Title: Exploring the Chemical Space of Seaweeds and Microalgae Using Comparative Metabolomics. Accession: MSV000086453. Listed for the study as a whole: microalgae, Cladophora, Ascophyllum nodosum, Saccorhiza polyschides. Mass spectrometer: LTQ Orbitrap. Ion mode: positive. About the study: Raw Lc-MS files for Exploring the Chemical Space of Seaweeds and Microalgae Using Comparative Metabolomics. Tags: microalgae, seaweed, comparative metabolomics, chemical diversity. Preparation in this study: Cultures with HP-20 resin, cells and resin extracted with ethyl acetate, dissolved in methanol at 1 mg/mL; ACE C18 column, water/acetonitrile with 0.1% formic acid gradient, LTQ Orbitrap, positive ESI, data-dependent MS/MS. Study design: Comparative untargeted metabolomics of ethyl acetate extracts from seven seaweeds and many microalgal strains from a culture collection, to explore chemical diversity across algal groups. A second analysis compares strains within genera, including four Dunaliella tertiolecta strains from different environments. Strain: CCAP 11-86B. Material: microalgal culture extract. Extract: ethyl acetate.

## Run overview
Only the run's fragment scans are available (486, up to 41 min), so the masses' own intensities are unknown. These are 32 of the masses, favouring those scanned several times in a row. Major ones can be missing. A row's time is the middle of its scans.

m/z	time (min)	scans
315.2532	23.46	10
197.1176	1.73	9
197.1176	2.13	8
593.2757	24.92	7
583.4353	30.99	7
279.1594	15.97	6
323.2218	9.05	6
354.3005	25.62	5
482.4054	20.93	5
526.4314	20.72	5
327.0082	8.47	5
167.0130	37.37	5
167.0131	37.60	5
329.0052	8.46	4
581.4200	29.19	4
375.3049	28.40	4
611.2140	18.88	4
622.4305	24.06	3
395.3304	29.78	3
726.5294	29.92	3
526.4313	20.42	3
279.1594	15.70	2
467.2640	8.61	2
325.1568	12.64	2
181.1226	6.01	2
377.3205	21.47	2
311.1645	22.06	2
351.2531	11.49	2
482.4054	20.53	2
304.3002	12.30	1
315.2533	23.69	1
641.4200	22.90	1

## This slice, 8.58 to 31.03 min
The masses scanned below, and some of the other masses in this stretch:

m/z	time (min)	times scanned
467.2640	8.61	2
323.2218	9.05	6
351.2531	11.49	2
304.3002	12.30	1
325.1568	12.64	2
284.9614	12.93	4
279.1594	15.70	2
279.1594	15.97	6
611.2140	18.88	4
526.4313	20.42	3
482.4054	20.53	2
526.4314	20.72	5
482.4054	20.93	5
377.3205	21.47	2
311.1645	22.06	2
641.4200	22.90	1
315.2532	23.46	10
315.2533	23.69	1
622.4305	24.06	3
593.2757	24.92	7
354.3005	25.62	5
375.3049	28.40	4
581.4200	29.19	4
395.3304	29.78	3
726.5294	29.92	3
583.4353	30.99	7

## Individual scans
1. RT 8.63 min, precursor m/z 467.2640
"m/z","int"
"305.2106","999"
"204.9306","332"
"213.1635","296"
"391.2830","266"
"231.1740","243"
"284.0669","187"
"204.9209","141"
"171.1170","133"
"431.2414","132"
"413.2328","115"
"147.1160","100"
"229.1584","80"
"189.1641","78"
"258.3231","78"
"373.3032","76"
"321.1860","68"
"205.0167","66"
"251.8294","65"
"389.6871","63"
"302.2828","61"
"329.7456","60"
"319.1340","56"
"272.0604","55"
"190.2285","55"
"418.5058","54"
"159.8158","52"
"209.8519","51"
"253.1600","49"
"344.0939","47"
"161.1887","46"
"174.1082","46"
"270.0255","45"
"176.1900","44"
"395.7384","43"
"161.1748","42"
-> Ion C25H39O8+, likely [M+H]+ of C25H38O8; structure open.
Assigned peaks:
147.1160: C11H15+
171.1170: C13H15+
189.1641: C14H21+
213.1635: C16H21+
229.1584: C16H21O+
231.1740: C16H23O+
305.2106: C19H29O3+
413.2328: C25H33O5+ loss of 3 H2O

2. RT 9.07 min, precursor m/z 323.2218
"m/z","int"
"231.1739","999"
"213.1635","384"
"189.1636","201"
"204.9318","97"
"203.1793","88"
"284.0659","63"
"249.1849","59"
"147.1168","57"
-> Ion formula C19H31O4+; adduct and structure open.
Assigned peaks:
147.1168: C11H15+
189.1636: C14H21+
203.1793: C15H23+
213.1635: C16H21+
231.1739: C16H23O+ loss of C3H8O3
249.1849: C16H25O2+ loss of C3H6O2

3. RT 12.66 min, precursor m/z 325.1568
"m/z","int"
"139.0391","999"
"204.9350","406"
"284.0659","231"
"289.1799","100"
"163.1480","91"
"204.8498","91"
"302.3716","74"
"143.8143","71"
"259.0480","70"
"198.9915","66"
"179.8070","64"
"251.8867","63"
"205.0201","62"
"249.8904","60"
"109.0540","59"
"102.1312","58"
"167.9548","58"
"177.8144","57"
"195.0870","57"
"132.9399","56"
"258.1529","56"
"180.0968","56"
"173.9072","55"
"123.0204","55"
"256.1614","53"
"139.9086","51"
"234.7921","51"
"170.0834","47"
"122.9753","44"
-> Mass differences fit HCl to 289.1799. Fragments with one fitting formula: 163.1480 C12H19+, 139.0391 C7H7O3+.

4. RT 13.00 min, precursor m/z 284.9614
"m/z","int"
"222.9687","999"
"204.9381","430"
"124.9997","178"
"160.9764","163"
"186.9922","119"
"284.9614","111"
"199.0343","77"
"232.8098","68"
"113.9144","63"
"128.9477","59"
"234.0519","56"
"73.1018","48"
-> Ion C6H13Cl3O4P+, likely [M+H]+ of C6H12Cl3O4P; structure open.
Assigned peaks:
73.1018: C5H13+
284.9614: C6H13Cl3O4P+ precursor

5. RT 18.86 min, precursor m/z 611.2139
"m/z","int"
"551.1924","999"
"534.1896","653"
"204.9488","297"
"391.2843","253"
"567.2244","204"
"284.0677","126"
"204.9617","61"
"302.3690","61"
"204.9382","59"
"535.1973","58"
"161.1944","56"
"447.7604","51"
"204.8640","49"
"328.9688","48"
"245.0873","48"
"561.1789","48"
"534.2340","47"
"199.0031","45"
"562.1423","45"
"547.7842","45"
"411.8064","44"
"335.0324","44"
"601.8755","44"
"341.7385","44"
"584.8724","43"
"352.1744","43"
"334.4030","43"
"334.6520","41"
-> Mass differences fit CO2 to 567.2244, C2H4O2 to 551.1924.

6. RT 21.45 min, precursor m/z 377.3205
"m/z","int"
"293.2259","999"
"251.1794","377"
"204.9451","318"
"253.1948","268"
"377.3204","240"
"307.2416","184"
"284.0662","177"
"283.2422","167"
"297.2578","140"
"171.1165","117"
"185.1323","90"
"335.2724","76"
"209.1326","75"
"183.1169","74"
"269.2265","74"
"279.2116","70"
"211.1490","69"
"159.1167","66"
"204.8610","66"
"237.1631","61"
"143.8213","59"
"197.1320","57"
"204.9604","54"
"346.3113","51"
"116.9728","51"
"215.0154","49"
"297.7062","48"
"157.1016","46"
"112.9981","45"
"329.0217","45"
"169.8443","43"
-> Ion formula C28H41+; adduct and structure open.
Assigned peaks:
157.1016: C12H13+
159.1167: C12H15+
171.1165: C13H15+
183.1169: C14H15+
185.1323: C14H17+
197.1320: C15H17+
209.1326: C16H17+
211.1490: C16H19+
237.1631: C18H21+
251.1794: C19H23+
253.1948: C19H25+
269.2265: C20H29+
279.2116: C21H27+ loss of C7H14
283.2422: C21H31+ loss of C7H10
293.2259: C22H29+ loss of C6H12
297.2578: C22H33+ loss of C6H8
307.2416: C23H31+ loss of C5H10
335.2724: C25H35+ loss of C3H6
377.3204: C28H41+ precursor

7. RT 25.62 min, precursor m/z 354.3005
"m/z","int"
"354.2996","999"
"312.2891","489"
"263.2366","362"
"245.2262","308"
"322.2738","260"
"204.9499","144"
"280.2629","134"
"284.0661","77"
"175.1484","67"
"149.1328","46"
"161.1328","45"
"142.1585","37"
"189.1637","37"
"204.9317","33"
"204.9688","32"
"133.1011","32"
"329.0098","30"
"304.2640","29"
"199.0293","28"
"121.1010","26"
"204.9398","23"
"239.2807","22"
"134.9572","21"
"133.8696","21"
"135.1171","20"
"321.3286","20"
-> Ion C21H40NO3+, likely [M+H]+ of C21H39NO3; structure open.
Assigned peaks:
121.1010: C9H13+
133.1011: C10H13+
135.1171: C10H15+
142.1585: C9H20N+
149.1328: C11H17+
161.1328: C12H17+
175.1484: C13H19+
189.1637: C14H21+
245.2262: C18H29+
263.2366: C18H31O+ loss of C3H9NO2
280.2629: C18H34NO+ loss of C3H6O2
304.2640: C20H34NO+
312.2891: C19H38NO2+ loss of C2H2O
322.2738: C20H36NO2+ loss of CH4O
354.2996: C21H40NO3+ precursor

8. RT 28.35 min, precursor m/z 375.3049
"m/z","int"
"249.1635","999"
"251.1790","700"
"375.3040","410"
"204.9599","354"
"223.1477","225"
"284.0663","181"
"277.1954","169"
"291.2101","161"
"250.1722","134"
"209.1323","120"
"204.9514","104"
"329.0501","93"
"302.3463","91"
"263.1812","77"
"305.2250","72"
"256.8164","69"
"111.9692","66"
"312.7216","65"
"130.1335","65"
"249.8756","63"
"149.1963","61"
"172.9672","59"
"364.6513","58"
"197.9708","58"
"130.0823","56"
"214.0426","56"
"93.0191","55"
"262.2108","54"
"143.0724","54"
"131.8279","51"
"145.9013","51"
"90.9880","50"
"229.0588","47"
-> Ion formula C28H39+; adduct and structure open.
Assigned peaks:
209.1323: C16H17+
223.1477: C17H19+
249.1635: C19H21+
250.1722: C19H22+•
251.1790: C19H23+
277.1954: C21H25+ loss of C7H14
291.2101: C22H27+ loss of C6H12
375.3040: C28H39+ precursor

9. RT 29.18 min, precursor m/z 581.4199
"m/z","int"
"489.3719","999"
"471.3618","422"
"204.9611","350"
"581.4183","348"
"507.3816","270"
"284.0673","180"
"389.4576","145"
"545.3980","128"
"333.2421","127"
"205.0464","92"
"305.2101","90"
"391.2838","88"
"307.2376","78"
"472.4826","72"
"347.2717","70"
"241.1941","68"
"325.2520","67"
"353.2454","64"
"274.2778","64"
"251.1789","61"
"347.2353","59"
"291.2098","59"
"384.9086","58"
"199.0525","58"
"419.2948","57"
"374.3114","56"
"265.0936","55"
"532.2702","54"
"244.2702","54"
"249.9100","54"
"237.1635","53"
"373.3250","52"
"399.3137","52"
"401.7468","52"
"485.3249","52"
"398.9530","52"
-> Best ion formula, uncertain: C37H57O5+.
Assigned peaks:
237.1635: C18H21+
241.1941: C18H25+
251.1789: C19H23+
291.2098: C22H27+
325.2520: C23H33O+
333.2421: C21H33O3+
391.2838: C24H39O4+
419.2948: C29H39O2+
471.3618: C34H47O+
485.3249: C30H45O5+ loss of C7H12
489.3719: C34H49O2+ loss of C3H8O3
545.3980: C37H53O3+ loss of 2 H2O
581.4183: C37H57O5+ precursor

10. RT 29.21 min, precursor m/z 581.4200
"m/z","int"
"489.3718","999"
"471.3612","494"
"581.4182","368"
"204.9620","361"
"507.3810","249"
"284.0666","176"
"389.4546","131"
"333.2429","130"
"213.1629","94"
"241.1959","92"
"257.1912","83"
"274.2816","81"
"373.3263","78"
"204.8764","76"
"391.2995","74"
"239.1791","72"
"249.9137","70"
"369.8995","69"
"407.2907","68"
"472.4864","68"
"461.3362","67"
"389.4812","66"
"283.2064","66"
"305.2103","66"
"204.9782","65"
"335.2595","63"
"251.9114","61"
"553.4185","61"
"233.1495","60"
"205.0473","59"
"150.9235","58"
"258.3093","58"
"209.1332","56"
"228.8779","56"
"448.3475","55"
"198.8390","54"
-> Best ion formula, uncertain: C37H57O5+.
Assigned peaks:
209.1332: C16H17+
213.1629: C16H21+
239.1791: C18H23+
241.1959: C18H25+
283.2064: C20H27O+
305.2103: C19H29O3+
333.2429: C21H33O3+
391.2995: C28H39O+
471.3612: C34H47O+
489.3718: C34H49O2+ loss of C3H8O3
581.4182: C37H57O5+ precursor

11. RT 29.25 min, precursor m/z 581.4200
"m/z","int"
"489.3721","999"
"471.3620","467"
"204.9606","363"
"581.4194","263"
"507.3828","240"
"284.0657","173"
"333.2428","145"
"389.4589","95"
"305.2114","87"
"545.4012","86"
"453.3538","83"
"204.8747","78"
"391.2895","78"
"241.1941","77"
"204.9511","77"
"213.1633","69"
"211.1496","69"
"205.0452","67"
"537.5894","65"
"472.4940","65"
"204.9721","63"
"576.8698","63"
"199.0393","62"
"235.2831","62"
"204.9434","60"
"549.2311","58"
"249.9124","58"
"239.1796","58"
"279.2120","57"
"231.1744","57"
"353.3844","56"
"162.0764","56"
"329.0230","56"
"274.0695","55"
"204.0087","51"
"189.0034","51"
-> Best ion formula, uncertain: C37H57O5+.
Assigned peaks:
199.0393: C12H7O3+
213.1633: C16H21+
231.1744: C16H23O+
239.1796: C18H23+
241.1941: C18H25+
305.2114: C19H29O3+
333.2428: C21H33O3+
471.3620: C34H47O+
489.3721: C34H49O2+ loss of C3H8O3
507.3828: C34H51O3+ loss of C3H6O2
581.4194: C37H57O5+ precursor

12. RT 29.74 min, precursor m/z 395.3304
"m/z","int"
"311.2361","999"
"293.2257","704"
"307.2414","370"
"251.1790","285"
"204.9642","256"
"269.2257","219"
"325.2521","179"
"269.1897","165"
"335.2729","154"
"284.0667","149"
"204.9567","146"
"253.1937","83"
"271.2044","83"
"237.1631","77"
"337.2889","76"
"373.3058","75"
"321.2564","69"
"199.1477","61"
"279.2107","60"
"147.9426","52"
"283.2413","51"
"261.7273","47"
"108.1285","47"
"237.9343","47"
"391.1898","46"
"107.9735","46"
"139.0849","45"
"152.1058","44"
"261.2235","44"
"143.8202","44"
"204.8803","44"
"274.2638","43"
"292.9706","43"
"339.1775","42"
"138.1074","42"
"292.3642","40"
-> Candidate ion formulas, none certain: C28H43O+ 0.79. Under C28H43O+: fragment formulas: 337.2889 C25H37+, 335.2729 C25H35+, 325.2521 C23H33O+, 311.2361 C22H31O+, 307.2414 C23H31+, 293.2257 C22H29+, 283.2413 C21H31+, 279.2107 C21H27+, 269.2257 C20H29+, 269.1897 C19H25O+, 251.1790 C19H23+, 237.1631 C18H21+, 199.1477 C15H19+.

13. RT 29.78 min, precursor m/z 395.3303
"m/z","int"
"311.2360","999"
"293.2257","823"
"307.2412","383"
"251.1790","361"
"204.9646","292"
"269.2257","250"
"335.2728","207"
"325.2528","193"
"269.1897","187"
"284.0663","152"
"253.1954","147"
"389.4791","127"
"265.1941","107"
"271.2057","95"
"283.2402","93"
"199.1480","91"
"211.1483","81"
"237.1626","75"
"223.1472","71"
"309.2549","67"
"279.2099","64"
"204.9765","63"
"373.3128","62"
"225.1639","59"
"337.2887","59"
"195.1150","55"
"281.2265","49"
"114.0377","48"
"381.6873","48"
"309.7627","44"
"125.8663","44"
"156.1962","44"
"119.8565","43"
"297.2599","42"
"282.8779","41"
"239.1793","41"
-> Candidate ion formulas, none certain: C28H43O+ 0.60. Under C28H43O+: assigned ions: 337.2887 C25H37+, 335.2728 C25H35+, 325.2528 C23H33O+, 311.2360 C22H31O+, 307.2412 C23H31+, 293.2257 C22H29+, 281.2265 C21H29+, 279.2099 C21H27+, 271.2057 C19H27O+, 269.2257 C20H29+, 269.1897 C19H25O+, 265.1941 C20H25+, 253.1954 C19H25+, 251.1790 C19H23+, 239.1793 C18H23+, 225.1639 C17H21+, 223.1472 C17H19+, 211.1483 C16H19+, 199.1480 C15H19+.

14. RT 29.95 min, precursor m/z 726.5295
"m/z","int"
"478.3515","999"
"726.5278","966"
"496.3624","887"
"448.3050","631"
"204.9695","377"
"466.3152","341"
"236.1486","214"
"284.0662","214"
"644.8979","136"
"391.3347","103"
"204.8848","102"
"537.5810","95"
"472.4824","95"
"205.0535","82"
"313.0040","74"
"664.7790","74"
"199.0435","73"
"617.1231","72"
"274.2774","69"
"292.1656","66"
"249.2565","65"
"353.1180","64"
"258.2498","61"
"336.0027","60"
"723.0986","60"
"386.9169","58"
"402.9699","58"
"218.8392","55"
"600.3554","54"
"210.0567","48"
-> Ion C44H72NO7+, likely [M+H]+ of C44H71NO7; structure open.
Assigned peaks:
236.1486: C10H22NO5+
448.3050: C26H42NO5+
466.3152: C26H44NO6+
478.3515: C28H48NO5+
496.3624: C28H50NO6+
726.5278: C44H72NO7+ precursor

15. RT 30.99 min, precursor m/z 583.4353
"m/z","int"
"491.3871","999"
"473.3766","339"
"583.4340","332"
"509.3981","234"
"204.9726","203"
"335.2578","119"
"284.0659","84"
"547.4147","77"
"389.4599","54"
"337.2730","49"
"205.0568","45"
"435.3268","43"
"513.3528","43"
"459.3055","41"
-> Candidate ion formulas, none certain: C37H59O5+ 0.62. Under C37H59O5+: fragments: 547.4147 C37H55O3+, 509.3981 C34H53O3+, 491.3871 C34H51O2+, 473.3766 C34H49O+, 435.3268 C30H43O2+, 337.2730 C21H37O3+, 335.2578 C21H35O3+.

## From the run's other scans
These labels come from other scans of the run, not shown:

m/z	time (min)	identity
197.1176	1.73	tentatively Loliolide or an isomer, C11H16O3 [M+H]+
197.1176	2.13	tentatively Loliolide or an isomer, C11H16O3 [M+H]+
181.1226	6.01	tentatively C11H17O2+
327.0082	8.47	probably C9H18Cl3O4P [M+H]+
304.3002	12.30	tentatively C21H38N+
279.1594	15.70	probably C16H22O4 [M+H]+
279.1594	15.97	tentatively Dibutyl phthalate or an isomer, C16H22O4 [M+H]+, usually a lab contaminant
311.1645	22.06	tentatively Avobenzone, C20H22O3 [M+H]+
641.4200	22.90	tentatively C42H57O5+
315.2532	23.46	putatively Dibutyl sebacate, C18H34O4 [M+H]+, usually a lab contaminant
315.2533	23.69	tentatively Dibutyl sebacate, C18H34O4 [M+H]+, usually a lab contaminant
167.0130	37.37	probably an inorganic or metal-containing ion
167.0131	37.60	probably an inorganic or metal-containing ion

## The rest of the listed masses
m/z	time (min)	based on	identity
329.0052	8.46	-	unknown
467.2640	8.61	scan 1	probably C25H38O8 [M+H]+
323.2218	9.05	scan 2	C19H31O4+
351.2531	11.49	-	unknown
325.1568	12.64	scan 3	unknown
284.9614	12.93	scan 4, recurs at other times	probably C6H12Cl3O4P [M+H]+ (perhaps background, or a peak's tail)
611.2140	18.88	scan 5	unknown
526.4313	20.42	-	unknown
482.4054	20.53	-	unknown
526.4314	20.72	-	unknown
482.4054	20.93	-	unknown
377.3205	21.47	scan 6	C28H41+
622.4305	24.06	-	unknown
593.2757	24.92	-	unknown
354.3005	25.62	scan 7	probably C21H39NO3 [M+H]+
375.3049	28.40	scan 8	C28H39+
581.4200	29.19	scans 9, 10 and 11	tentatively C37H57O5+
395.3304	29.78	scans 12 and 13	unknown
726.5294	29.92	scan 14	probably C44H71NO7 [M+H]+
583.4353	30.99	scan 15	unknown